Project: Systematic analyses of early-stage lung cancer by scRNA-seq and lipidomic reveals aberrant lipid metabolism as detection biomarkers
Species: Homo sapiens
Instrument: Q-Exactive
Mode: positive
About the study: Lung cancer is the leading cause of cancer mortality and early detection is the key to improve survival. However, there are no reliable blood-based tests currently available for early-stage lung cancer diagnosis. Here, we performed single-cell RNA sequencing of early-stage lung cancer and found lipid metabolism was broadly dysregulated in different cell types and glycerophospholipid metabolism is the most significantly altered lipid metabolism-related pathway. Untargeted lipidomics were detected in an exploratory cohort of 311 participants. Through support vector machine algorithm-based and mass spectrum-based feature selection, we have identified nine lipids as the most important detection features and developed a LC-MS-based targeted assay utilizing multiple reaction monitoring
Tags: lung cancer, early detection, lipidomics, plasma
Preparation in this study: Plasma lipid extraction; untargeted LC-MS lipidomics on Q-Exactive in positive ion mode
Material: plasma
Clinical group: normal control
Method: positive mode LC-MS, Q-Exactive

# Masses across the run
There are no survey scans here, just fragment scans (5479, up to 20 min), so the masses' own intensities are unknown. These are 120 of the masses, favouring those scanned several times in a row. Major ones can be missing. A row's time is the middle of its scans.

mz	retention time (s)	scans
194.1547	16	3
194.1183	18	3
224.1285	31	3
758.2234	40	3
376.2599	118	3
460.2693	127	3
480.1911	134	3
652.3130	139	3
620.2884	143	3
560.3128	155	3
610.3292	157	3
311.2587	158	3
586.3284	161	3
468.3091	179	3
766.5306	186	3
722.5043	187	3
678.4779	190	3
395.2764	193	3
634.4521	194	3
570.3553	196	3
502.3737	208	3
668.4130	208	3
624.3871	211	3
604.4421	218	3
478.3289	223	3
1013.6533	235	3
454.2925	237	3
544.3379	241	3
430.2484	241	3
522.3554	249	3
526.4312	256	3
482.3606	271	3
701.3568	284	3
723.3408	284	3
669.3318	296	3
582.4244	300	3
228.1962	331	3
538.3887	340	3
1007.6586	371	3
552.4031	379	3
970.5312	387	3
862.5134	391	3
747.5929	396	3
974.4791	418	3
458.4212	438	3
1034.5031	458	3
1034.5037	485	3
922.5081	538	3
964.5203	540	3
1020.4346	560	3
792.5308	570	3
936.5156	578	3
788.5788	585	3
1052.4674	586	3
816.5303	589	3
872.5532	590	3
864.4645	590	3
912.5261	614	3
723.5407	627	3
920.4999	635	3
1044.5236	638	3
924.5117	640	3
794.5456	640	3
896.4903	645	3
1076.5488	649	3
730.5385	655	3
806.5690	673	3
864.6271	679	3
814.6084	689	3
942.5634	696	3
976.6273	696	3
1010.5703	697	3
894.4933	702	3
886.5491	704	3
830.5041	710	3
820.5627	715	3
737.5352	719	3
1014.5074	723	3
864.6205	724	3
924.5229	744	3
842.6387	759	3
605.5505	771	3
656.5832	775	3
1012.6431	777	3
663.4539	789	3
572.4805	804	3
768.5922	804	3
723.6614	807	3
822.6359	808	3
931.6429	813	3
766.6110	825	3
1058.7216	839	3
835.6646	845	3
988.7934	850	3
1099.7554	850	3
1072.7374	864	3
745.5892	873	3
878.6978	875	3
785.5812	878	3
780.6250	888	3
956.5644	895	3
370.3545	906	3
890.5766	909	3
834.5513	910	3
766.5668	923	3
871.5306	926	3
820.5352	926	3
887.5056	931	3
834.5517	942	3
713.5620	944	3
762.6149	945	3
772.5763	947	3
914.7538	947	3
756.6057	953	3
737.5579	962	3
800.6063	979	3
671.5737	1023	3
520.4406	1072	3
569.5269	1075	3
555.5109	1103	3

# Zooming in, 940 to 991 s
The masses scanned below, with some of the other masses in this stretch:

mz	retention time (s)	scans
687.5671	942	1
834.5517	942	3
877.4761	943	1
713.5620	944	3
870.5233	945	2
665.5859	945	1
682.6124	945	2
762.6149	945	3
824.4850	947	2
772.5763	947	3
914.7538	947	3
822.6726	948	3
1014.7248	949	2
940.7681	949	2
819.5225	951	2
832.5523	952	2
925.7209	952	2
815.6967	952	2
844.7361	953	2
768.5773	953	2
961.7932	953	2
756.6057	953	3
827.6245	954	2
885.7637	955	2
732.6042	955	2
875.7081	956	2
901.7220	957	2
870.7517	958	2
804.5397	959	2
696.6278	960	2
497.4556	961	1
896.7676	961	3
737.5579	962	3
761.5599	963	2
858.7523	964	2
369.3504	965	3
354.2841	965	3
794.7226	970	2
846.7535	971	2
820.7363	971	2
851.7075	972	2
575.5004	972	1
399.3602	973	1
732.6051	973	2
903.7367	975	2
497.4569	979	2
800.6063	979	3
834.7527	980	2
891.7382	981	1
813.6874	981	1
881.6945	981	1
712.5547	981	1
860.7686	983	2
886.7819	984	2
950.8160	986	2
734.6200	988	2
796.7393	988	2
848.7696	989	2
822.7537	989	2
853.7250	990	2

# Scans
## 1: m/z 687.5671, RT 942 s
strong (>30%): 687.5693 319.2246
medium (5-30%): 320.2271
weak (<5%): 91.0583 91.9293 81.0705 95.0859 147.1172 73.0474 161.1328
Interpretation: Probably CE 18:2;O, C45H76O3, as [M+Na]+. Confidence 0.79.
Peak assignments:
  687.5693 C45H76NaO3+ (precursor)
  319.2246 C18H32NaO3+
  147.1172 C11H15+
  95.0859 C7H11+
  81.0705 C6H9+

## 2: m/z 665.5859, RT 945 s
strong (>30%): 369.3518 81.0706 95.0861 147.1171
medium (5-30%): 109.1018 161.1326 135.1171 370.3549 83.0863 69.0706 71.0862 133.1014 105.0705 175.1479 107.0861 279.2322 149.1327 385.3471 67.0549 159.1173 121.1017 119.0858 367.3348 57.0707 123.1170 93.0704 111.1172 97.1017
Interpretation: Elutes with scan 1, and the two masses fit one molecule, C45H76O3, as [M+Na]+ there and [M+H]+ here. The ion is then C45H77O3+.
Peak assignments:
  385.3471 C27H45O+
  369.3518 C27H45+
  279.2322 C18H31O2+
  175.1479 C13H19+
  161.1326 C12H17+
  159.1173 C12H15+
  149.1327 C11H17+
  147.1171 C11H15+
  135.1171 C10H15+
  133.1014 C10H13+
  123.1170 C9H15+
  121.1017 C9H13+
  119.0858 C9H11+
  111.1172 C8H15+
  109.1018 C8H13+
  107.0861 C8H11+
  105.0705 C8H9+
  97.1017 C7H13+
  95.0861 C7H11+
  93.0704 C7H9+
  83.0863 C6H11+
  81.0706 C6H9+
  71.0862 C5H11+
  69.0706 C5H9+
  67.0549 C5H7+
  57.0707 C4H9+

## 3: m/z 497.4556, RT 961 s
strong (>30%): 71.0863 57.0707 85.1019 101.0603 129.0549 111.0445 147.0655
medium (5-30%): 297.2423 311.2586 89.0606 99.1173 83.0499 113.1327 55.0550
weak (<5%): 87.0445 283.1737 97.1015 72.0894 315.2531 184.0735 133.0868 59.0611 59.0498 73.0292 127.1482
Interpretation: Composition C31H61O4+; not identified further. Confidence 0.98.
Peak assignments:
  311.2586 C19H35O3+
  297.2423 C18H33O3+
  147.0655 C6H11O4+
  129.0549 C6H9O3+
  113.1327 C8H17+
  111.0445 C6H7O2+
  101.0603 C5H9O2+
  99.1173 C7H15+
  85.1019 C6H13+
  83.0499 C5H7O+
  71.0863 C5H11+
  57.0707 C4H9+
  55.0550 C4H7+

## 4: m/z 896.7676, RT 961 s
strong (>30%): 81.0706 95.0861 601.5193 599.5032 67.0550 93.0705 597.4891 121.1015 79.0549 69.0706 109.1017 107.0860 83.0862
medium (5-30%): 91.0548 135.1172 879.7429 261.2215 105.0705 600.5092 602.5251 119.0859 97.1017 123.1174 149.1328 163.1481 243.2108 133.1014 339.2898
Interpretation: Lipid: TG 54:6 (C57H98O6, [M+NH4]+). Only the total of carbons and double bonds is known.
Peak assignments:
  879.7429 C57H99O6+ (loss of NH3)
  601.5193 C39H69O4+
  599.5032 C39H67O4+
  597.4891 C39H65O4+
  339.2898 C21H39O3+
  261.2215 C18H29O+
  243.2108 C18H27+
  163.1481 C12H19+
  149.1328 C11H17+
  135.1172 C10H15+
  133.1014 C10H13+
  123.1174 C9H15+
  121.1015 C9H13+
  119.0859 C9H11+
  109.1017 C8H13+
  107.0860 C8H11+
  105.0705 C8H9+
  97.1017 C7H13+
  95.0861 C7H11+
  93.0705 C7H9+
  91.0548 C7H7+
  83.0862 C6H11+
  81.0706 C6H9+
  79.0549 C6H7+
  69.0706 C5H9+
  67.0550 C5H7+

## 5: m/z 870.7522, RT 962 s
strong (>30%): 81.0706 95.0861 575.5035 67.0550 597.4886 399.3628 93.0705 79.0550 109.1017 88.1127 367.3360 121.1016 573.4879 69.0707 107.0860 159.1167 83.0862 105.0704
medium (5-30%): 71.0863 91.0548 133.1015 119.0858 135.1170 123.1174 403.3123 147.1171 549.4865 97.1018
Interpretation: Composition C55H100NO6+; not identified further. Confidence 1.00. Likely class: Glycerolipids.
Peak assignments:
  597.4886 C39H65O4+
  575.5035 C37H67O4+
  573.4879 C37H65O4+
  403.3123 C25H41NO3+•
  399.3628 C28H47O+
  367.3360 C27H43+
  159.1167 C12H15+
  147.1171 C11H15+
  135.1170 C10H15+
  133.1015 C10H13+
  123.1174 C9H15+
  121.1016 C9H13+
  119.0858 C9H11+
  109.1017 C8H13+
  107.0860 C8H11+
  105.0704 C8H9+
  97.1018 C7H13+
  95.0861 C7H11+
  93.0705 C7H9+
  91.0548 C7H7+
  83.0862 C6H11+
  81.0706 C6H9+
  79.0550 C6H7+
  71.0863 C5H11+
  69.0707 C5H9+
  67.0550 C5H7+

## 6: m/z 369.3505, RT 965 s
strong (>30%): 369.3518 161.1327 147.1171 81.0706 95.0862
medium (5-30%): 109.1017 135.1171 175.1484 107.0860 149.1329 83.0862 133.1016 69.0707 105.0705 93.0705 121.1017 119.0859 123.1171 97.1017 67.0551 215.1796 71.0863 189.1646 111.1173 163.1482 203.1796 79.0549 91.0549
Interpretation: Composition C27H45+; not identified further. Confidence 1.00. Likely class: Steroids and steroid derivatives.
Peak assignments:
  369.3518 C27H45+ (precursor)
  215.1796 C16H23+
  203.1796 C15H23+
  189.1646 C14H21+
  175.1484 C13H19+
  163.1482 C12H19+
  161.1327 C12H17+
  149.1329 C11H17+
  147.1171 C11H15+
  135.1171 C10H15+
  133.1016 C10H13+
  123.1171 C9H15+
  121.1017 C9H13+
  119.0859 C9H11+
  111.1173 C8H15+
  109.1017 C8H13+
  107.0860 C8H11+
  105.0705 C8H9+
  97.1017 C7H13+
  95.0862 C7H11+
  93.0705 C7H9+
  91.0549 C7H7+
  83.0862 C6H11+
  81.0706 C6H9+
  79.0549 C6H7+
  71.0863 C5H11+
  69.0707 C5H9+
  67.0551 C5H7+

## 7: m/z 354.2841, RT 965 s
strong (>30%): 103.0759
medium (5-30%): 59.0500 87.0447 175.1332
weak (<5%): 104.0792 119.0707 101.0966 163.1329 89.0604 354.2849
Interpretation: C17H40NO6+; most likely C17H36O6 as [M+NH4]+. No structure assigned. Confidence 0.95. Likely class: Organooxygen compounds.
Candidates for C17H36O6 [M+NH4]+, with the chance of each:
  CCCCOCCOCCOCOCCOCCOCCCC (0.42)
  other (0.58)
Peak assignments:
  354.2849 C17H40NO6+ (precursor)
  175.1332 C9H19O3+
  103.0759 C5H11O2+
  87.0447 C4H7O2+
  59.0500 C3H7O+

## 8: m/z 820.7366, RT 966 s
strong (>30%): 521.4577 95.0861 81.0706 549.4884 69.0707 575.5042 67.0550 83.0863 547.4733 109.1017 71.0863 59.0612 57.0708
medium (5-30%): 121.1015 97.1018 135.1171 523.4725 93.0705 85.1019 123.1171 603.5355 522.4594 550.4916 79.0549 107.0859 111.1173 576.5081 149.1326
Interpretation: Lipid: TG 48:2 (C51H94O6, [M+NH4]+). Only the total of carbons and double bonds is known.
Peak assignments:
  603.5355 C39H71O4+
  575.5042 C37H67O4+
  549.4884 C35H65O4+
  547.4733 C35H63O4+
  523.4725 C33H63O4+
  521.4577 C33H61O4+
  149.1326 C11H17+
  135.1171 C10H15+
  123.1171 C9H15+
  121.1015 C9H13+
  111.1173 C8H15+
  109.1017 C8H13+
  107.0859 C8H11+
  97.1018 C7H13+
  95.0861 C7H11+
  93.0705 C7H9+
  85.1019 C6H13+
  83.0863 C6H11+
  81.0706 C6H9+
  79.0549 C6H7+
  71.0863 C5H11+
  69.0707 C5H9+
  67.0550 C5H7+
  57.0708 C4H9+

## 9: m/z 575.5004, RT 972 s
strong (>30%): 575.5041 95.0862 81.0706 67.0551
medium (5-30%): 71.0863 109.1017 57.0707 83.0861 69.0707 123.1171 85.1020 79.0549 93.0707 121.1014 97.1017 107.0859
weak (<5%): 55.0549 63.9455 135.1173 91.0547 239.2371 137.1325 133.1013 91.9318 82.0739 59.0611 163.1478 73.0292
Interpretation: Composition C37H67O4+; not identified further. Confidence 1.00. Likely class: Glycerolipids.
Peak assignments:
  575.5041 C37H67O4+ (precursor)
  239.2371 C16H31O+
  163.1478 C12H19+
  137.1325 C10H17+
  135.1173 C10H15+
  133.1013 C10H13+
  123.1171 C9H15+
  121.1014 C9H13+
  109.1017 C8H13+
  107.0859 C8H11+
  97.1017 C7H13+
  95.0862 C7H11+
  93.0707 C7H9+
  91.0547 C7H7+
  85.1020 C6H13+
  83.0861 C6H11+
  81.0706 C6H9+
  79.0549 C6H7+
  71.0863 C5H11+
  69.0707 C5H9+
  67.0551 C5H7+
  57.0707 C4H9+
  55.0549 C4H7+

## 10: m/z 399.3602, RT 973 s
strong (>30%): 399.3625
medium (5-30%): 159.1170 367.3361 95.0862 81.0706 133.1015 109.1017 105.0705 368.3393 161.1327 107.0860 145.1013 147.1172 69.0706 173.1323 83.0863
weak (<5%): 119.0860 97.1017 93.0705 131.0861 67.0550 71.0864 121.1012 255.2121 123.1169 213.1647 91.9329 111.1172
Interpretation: Composition C28H47O+; not identified further. Confidence 0.99. Likely class: Steroids and steroid derivatives.
Peak assignments:
  399.3625 C28H47O+ (precursor)
  367.3361 C27H43+ (loss of CH4O)
  255.2121 C19H27+
  213.1647 C16H21+
  173.1323 C13H17+
  161.1327 C12H17+
  159.1170 C12H15+
  147.1172 C11H15+
  145.1013 C11H13+
  133.1015 C10H13+
  131.0861 C10H11+
  123.1169 C9H15+
  121.1012 C9H13+
  119.0860 C9H11+
  111.1172 C8H15+
  109.1017 C8H13+
  107.0860 C8H11+
  105.0705 C8H9+
  97.1017 C7H13+
  95.0862 C7H11+
  93.0705 C7H9+
  83.0863 C6H11+
  81.0706 C6H9+
  71.0864 C5H11+
  69.0706 C5H9+
  67.0550 C5H7+

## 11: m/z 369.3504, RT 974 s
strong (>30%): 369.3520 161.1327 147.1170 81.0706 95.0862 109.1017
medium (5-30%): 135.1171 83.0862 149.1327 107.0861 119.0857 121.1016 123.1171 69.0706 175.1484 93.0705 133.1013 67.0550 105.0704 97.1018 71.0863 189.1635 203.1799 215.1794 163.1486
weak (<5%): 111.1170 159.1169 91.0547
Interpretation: Composition C27H45+; not identified further. Confidence 1.00. Likely class: Steroids and steroid derivatives.
Peak assignments:
  369.3520 C27H45+ (precursor)
  215.1794 C16H23+
  203.1799 C15H23+
  189.1635 C14H21+
  175.1484 C13H19+
  163.1486 C12H19+
  161.1327 C12H17+
  159.1169 C12H15+
  149.1327 C11H17+
  147.1170 C11H15+
  135.1171 C10H15+
  133.1013 C10H13+
  123.1171 C9H15+
  121.1016 C9H13+
  119.0857 C9H11+
  111.1170 C8H15+
  109.1017 C8H13+
  107.0861 C8H11+
  105.0704 C8H9+
  97.1018 C7H13+
  95.0862 C7H11+
  93.0705 C7H9+
  91.0547 C7H7+
  83.0862 C6H11+
  81.0706 C6H9+
  71.0863 C5H11+
  69.0706 C5H9+
  67.0550 C5H7+

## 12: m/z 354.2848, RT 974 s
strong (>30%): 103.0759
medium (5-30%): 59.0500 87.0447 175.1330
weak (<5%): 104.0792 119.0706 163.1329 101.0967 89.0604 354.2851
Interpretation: C17H40NO6+; most likely C17H36O6 as [M+NH4]+. No structure assigned. Confidence 0.95. Likely class: Organooxygen compounds.
Candidates for C17H36O6 [M+NH4]+, with the chance of each:
  CCCCOCCOCCOCOCCOCCOCCCC (0.42)
  other (0.58)
Peak assignments:
  354.2851 C17H40NO6+ (precursor)
  175.1330 C9H19O3+
  103.0759 C5H11O2+
  87.0447 C4H7O2+
  59.0500 C3H7O+

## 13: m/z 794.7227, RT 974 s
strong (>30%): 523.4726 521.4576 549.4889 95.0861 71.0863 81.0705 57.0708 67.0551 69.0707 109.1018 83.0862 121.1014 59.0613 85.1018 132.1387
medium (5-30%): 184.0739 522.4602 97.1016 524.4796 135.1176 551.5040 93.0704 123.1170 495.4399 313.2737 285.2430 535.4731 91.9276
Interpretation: Composition C49H96NO6+; not identified further. Confidence 0.99. Likely class: Glycerolipids.
Peak assignments:
  551.5040 C35H67O4+
  549.4889 C35H65O4+
  535.4731 C34H63O4+
  523.4726 C33H63O4+
  521.4576 C33H61O4+
  495.4399 C31H59O4+
  313.2737 C19H37O3+
  285.2430 C17H33O3+
  135.1176 C10H15+
  123.1170 C9H15+
  121.1014 C9H13+
  109.1018 C8H13+
  97.1016 C7H13+
  95.0861 C7H11+
  93.0704 C7H9+
  85.1018 C6H13+
  83.0862 C6H11+
  81.0705 C6H9+
  71.0863 C5H11+
  69.0707 C5H9+
  67.0551 C5H7+
  57.0708 C4H9+

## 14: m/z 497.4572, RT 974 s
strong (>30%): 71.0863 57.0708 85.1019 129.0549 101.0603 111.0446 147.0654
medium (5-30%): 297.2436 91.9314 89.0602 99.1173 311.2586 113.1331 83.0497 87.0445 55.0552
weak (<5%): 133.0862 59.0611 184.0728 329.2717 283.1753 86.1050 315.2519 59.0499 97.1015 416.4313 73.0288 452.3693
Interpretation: Composition C31H61O4+; not identified further. Confidence 0.98. Likely class: Fatty Acyls.
Peak assignments:
  311.2586 C19H35O3+
  297.2436 C18H33O3+
  147.0654 C6H11O4+
  129.0549 C6H9O3+
  113.1331 C8H17+
  111.0446 C6H7O2+
  101.0603 C5H9O2+
  99.1173 C7H15+
  87.0445 C4H7O2+
  85.1019 C6H13+
  83.0497 C5H7O+
  71.0863 C5H11+
  57.0708 C4H9+
  55.0552 C4H7+

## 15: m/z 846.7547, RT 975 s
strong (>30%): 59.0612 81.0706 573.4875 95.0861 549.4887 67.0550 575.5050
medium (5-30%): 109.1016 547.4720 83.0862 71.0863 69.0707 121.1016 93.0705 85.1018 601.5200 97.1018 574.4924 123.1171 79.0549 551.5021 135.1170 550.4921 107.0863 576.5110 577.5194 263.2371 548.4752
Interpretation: Lipid: TG 50:3 (C53H96O6, [M+NH4]+). Only the total of carbons and double bonds is known.
Peak assignments:
  601.5200 C39H69O4+
  577.5194 C37H69O4+
  575.5050 C37H67O4+
  573.4875 C37H65O4+
  549.4887 C35H65O4+
  547.4720 C35H63O4+
  263.2371 C18H31O+
  135.1170 C10H15+
  123.1171 C9H15+
  121.1016 C9H13+
  109.1016 C8H13+
  107.0863 C8H11+
  97.1018 C7H13+
  95.0861 C7H11+
  93.0705 C7H9+
  85.1018 C6H13+
  83.0862 C6H11+
  81.0706 C6H9+
  79.0549 C6H7+
  71.0863 C5H11+
  69.0707 C5H9+
  67.0550 C5H7+

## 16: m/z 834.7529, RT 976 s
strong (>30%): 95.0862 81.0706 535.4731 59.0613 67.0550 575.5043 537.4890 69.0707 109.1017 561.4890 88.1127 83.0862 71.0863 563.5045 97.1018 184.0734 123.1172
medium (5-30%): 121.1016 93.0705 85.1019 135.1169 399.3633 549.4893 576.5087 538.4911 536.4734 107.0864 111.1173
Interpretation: Formula only (level 4): ion C52H100NO6+; adduct uncertain.
Peak assignments:
  575.5043 C37H67O4+
  563.5045 C36H67O4+
  561.4890 C36H65O4+
  549.4893 C35H65O4+
  537.4890 C34H65O4+
  536.4734 C33H62NO4+
  535.4731 C34H63O4+
  399.3633 C28H47O+
  135.1169 C10H15+
  123.1172 C9H15+
  121.1016 C9H13+
  111.1173 C8H15+
  109.1017 C8H13+
  107.0864 C8H11+
  97.1018 C7H13+
  95.0862 C7H11+
  93.0705 C7H9+
  88.1127 C5H14N+
  85.1019 C6H13+
  83.0862 C6H11+
  81.0706 C6H9+
  71.0863 C5H11+
  69.0707 C5H9+
  67.0550 C5H7+

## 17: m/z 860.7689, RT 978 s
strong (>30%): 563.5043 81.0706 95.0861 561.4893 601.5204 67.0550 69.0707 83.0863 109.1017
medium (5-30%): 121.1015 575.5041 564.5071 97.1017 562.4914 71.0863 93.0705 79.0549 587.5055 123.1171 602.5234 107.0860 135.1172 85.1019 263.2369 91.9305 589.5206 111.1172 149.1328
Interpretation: Lipid: TG 51:3 (C54H98O6, [M+NH4]+). Sum composition; the individual chains are not resolved.
Peak assignments:
  601.5204 C39H69O4+
  589.5206 C38H69O4+
  587.5055 C38H67O4+
  575.5041 C37H67O4+
  563.5043 C36H67O4+
  561.4893 C36H65O4+
  263.2369 C18H31O+
  149.1328 C11H17+
  135.1172 C10H15+
  123.1171 C9H15+
  121.1015 C9H13+
  111.1172 C8H15+
  109.1017 C8H13+
  107.0860 C8H11+
  97.1017 C7H13+
  95.0861 C7H11+
  93.0705 C7H9+
  85.1019 C6H13+
  83.0863 C6H11+
  81.0706 C6H9+
  79.0549 C6H7+
  71.0863 C5H11+
  69.0707 C5H9+
  67.0550 C5H7+

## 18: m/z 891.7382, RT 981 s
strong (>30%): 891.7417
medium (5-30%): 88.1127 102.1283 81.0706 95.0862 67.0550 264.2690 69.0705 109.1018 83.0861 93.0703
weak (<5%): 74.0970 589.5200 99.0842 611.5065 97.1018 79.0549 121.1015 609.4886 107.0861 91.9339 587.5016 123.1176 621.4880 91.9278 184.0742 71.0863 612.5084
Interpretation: Composition C56H100NaO6+; not identified further. Confidence 0.97. Likely class: Glycerolipids.
Peak assignments:
  891.7417 C56H100NaO6+ (precursor)
  621.4880 C39H66NaO4+
  587.5016 C36H68NaO4+
  123.1176 C9H15+
  121.1015 C9H13+
  109.1018 C8H13+
  107.0861 C8H11+
  97.1018 C7H13+
  95.0862 C7H11+
  93.0703 C7H9+
  83.0861 C6H11+
  81.0706 C6H9+
  79.0549 C6H7+
  71.0863 C5H11+
  69.0705 C5H9+
  67.0550 C5H7+

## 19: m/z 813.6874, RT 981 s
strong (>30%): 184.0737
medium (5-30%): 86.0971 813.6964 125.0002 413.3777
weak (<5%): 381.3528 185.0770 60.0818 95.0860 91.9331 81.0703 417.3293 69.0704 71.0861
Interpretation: sphingomyelin; SM 42:2;O2; C47H93N2O6P; [M+H]+.
Peak assignments:
  813.6964 C47H94N2O6P+ (precursor)
  125.0002 C2H6O4P+
  86.0971 C5H12N+

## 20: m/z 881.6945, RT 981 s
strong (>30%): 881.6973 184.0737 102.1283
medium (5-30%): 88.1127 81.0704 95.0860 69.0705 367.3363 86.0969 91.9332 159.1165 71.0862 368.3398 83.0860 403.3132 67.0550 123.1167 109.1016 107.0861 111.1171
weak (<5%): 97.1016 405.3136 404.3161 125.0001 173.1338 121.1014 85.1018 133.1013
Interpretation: Appears at about the same time as scan 17, and the two masses fit one molecule, C54H98O6, as [M+NH4]+ there and [M+K]+ here. Without that clue: Small ions: 111.1171 C8H15+, 109.1016 C8H13+, 107.0861 C8H11+, 102.1283 C6H16N+, 97.1016 C7H13+, 95.0860 C7H11+, 88.1127 C5H14N+, 86.0969 C5H12N+, 83.0860 C6H11+, 81.0704 C6H9+, 71.0862 C5H11+, 69.0705 C5H9+, 67.0550 C5H7+.

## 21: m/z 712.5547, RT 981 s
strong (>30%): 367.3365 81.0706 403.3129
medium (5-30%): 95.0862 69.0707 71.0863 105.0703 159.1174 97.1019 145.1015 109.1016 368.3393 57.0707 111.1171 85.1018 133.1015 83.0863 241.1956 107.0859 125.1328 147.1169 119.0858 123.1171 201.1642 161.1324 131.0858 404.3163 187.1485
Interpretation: Small ions: 159.1174 C12H15+, 145.1015 C11H13+, 133.1015 C10H13+, 131.0858 C10H11+, 125.1328 C9H17+, 123.1171 C9H15+, 119.0858 C9H11+, 111.1171 C8H15+, 109.1016 C8H13+, 107.0859 C8H11+, 105.0703 C8H9+, 97.1019 C7H13+, 95.0862 C7H11+, 85.1018 C6H13+, 83.0863 C6H11+, 81.0706 C6H9+, 71.0863 C5H11+, 69.0707 C5H9+, 57.0707 C4H9+. Tentative formulas, best first: C44H74NO6+, score 0.17.

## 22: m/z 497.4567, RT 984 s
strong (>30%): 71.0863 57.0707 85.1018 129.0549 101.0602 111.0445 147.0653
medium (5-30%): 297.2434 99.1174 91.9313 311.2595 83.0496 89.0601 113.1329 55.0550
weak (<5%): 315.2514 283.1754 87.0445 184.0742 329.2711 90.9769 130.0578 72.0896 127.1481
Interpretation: Composition C31H61O4+; not identified further. Confidence 0.98. Likely class: Fatty Acyls.
Peak assignments:
  311.2595 C19H35O3+
  297.2434 C18H33O3+
  147.0653 C6H11O4+
  129.0549 C6H9O3+
  113.1329 C8H17+
  111.0445 C6H7O2+
  101.0602 C5H9O2+
  99.1174 C7H15+
  85.1018 C6H13+
  83.0496 C5H7O+
  71.0863 C5H11+
  57.0707 C4H9+
  55.0550 C4H7+

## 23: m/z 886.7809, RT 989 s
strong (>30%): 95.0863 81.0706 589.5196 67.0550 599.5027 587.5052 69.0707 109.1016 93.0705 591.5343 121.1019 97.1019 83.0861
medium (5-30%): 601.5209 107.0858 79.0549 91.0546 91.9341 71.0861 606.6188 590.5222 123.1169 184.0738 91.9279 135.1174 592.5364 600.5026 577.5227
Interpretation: Lipid: TG 53:4 (C56H100O6, [M+NH4]+). Sum composition; the individual chains are not resolved.
Peak assignments:
  606.6188 C40H80NO2+
  601.5209 C39H69O4+
  600.5026 C38H66NO4+
  599.5027 C39H67O4+
  591.5343 C38H71O4+
  589.5196 C38H69O4+
  587.5052 C38H67O4+
  577.5227 C37H69O4+
  135.1174 C10H15+
  123.1169 C9H15+
  121.1019 C9H13+
  109.1016 C8H13+
  107.0858 C8H11+
  97.1019 C7H13+
  95.0863 C7H11+
  93.0705 C7H9+
  91.0546 C7H7+
  83.0861 C6H11+
  81.0706 C6H9+
  79.0549 C6H7+
  71.0861 C5H11+
  69.0707 C5H9+
  67.0550 C5H7+

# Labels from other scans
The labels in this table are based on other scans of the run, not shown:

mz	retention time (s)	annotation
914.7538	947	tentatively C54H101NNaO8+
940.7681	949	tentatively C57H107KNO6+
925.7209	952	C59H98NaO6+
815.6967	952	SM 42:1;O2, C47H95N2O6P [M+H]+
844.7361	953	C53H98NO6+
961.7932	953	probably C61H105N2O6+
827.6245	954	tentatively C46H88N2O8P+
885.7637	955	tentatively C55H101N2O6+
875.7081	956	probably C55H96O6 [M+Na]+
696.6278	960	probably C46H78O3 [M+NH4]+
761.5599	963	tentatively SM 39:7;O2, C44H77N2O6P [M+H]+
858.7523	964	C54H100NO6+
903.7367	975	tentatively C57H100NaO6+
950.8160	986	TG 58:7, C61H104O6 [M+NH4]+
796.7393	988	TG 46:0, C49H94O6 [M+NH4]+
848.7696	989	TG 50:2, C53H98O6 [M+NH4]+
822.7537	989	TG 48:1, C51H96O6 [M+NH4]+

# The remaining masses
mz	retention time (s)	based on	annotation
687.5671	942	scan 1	likely CE 18:2;O, C45H76O3 [M+Na]+
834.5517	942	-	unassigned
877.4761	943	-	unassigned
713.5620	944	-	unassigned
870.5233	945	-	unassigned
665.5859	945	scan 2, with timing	probably [M+H]+ of the molecule that gives 687.5671 (likely CE 18:2;O)
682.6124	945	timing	probably [M+NH4]+ of the molecule that gives 687.5671 (likely CE 18:2;O)
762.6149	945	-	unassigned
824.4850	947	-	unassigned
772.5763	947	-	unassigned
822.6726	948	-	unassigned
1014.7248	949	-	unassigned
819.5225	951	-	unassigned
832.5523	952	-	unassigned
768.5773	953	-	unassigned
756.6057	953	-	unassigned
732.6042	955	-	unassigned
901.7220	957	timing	probably [M+Na]+ of the molecule that gives 896.7676 (TG 54:6)
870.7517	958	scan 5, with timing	probably [M+NH4]+ of the molecule that gives 875.7081 (C55H96O6)
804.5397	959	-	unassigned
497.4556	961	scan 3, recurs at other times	C31H61O4+ (perhaps background, or a peak's tail)
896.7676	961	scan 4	TG 54:6, C57H98O6 [M+NH4]+
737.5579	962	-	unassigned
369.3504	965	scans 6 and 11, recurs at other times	C27H45+ (perhaps background, or a peak's tail)
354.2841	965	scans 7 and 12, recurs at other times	probably C17H36O6 [M+NH4]+ (perhaps background, or a peak's tail)
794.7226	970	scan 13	C49H96NO6+
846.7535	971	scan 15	TG 50:3, C53H96O6 [M+NH4]+
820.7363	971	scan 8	TG 48:2, C51H94O6 [M+NH4]+
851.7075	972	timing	probably [M+Na]+ of the molecule that gives 846.7535 (TG 50:3)
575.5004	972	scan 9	C37H67O4+
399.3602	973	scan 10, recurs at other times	C28H47O+ (perhaps background, or a peak's tail)
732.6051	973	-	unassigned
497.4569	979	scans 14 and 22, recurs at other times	C31H61O4+ (perhaps background, or a peak's tail)
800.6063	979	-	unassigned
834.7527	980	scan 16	C52H100NO6+
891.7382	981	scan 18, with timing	probably [M+Na]+ of the molecule that gives 886.7819 (TG 53:4)
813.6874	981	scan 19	SM 42:2;O2, C47H93N2O6P [M+H]+
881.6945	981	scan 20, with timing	probably [M+K]+ of the molecule that gives 860.7686 (TG 51:3)
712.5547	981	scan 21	unassigned
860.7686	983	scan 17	TG 51:3, C54H98O6 [M+NH4]+
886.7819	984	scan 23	TG 53:4, C56H100O6 [M+NH4]+
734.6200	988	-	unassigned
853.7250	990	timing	probably [M+Na]+ of the molecule that gives 848.7696 (TG 50:2)

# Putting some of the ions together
- At 942 s, 3 masses probably come from one molecule, likely CE 18:2;O (C45H76O3): 687.5671 [M+Na]+, 665.5859 [M+H]+ and 682.6124 [M+NH4]+.
- At 956 s, 2 masses probably come from one molecule, C55H96O6: 875.7081 [M+Na]+ and 870.7517 [M+NH4]+.
- At 961 s, 2 masses probably come from one molecule, TG 54:6 (C57H98O6): 896.7676 [M+NH4]+ and 901.7220 [M+Na]+.
- At 971 s, 2 masses probably come from one molecule, TG 50:3 (C53H96O6): 846.7535 [M+NH4]+ and 851.7075 [M+Na]+.
- At 983 s, 2 masses probably come from one molecule, TG 51:3 (C54H98O6): 860.7686 [M+NH4]+ and 881.6945 [M+K]+.
- At 984 s, 2 masses probably come from one molecule, TG 53:4 (C56H100O6): 886.7819 [M+NH4]+ and 891.7382 [M+Na]+.
- At 989 s, 2 masses probably come from one molecule, TG 50:2 (C53H98O6): 848.7696 [M+NH4]+ and 853.7250 [M+Na]+.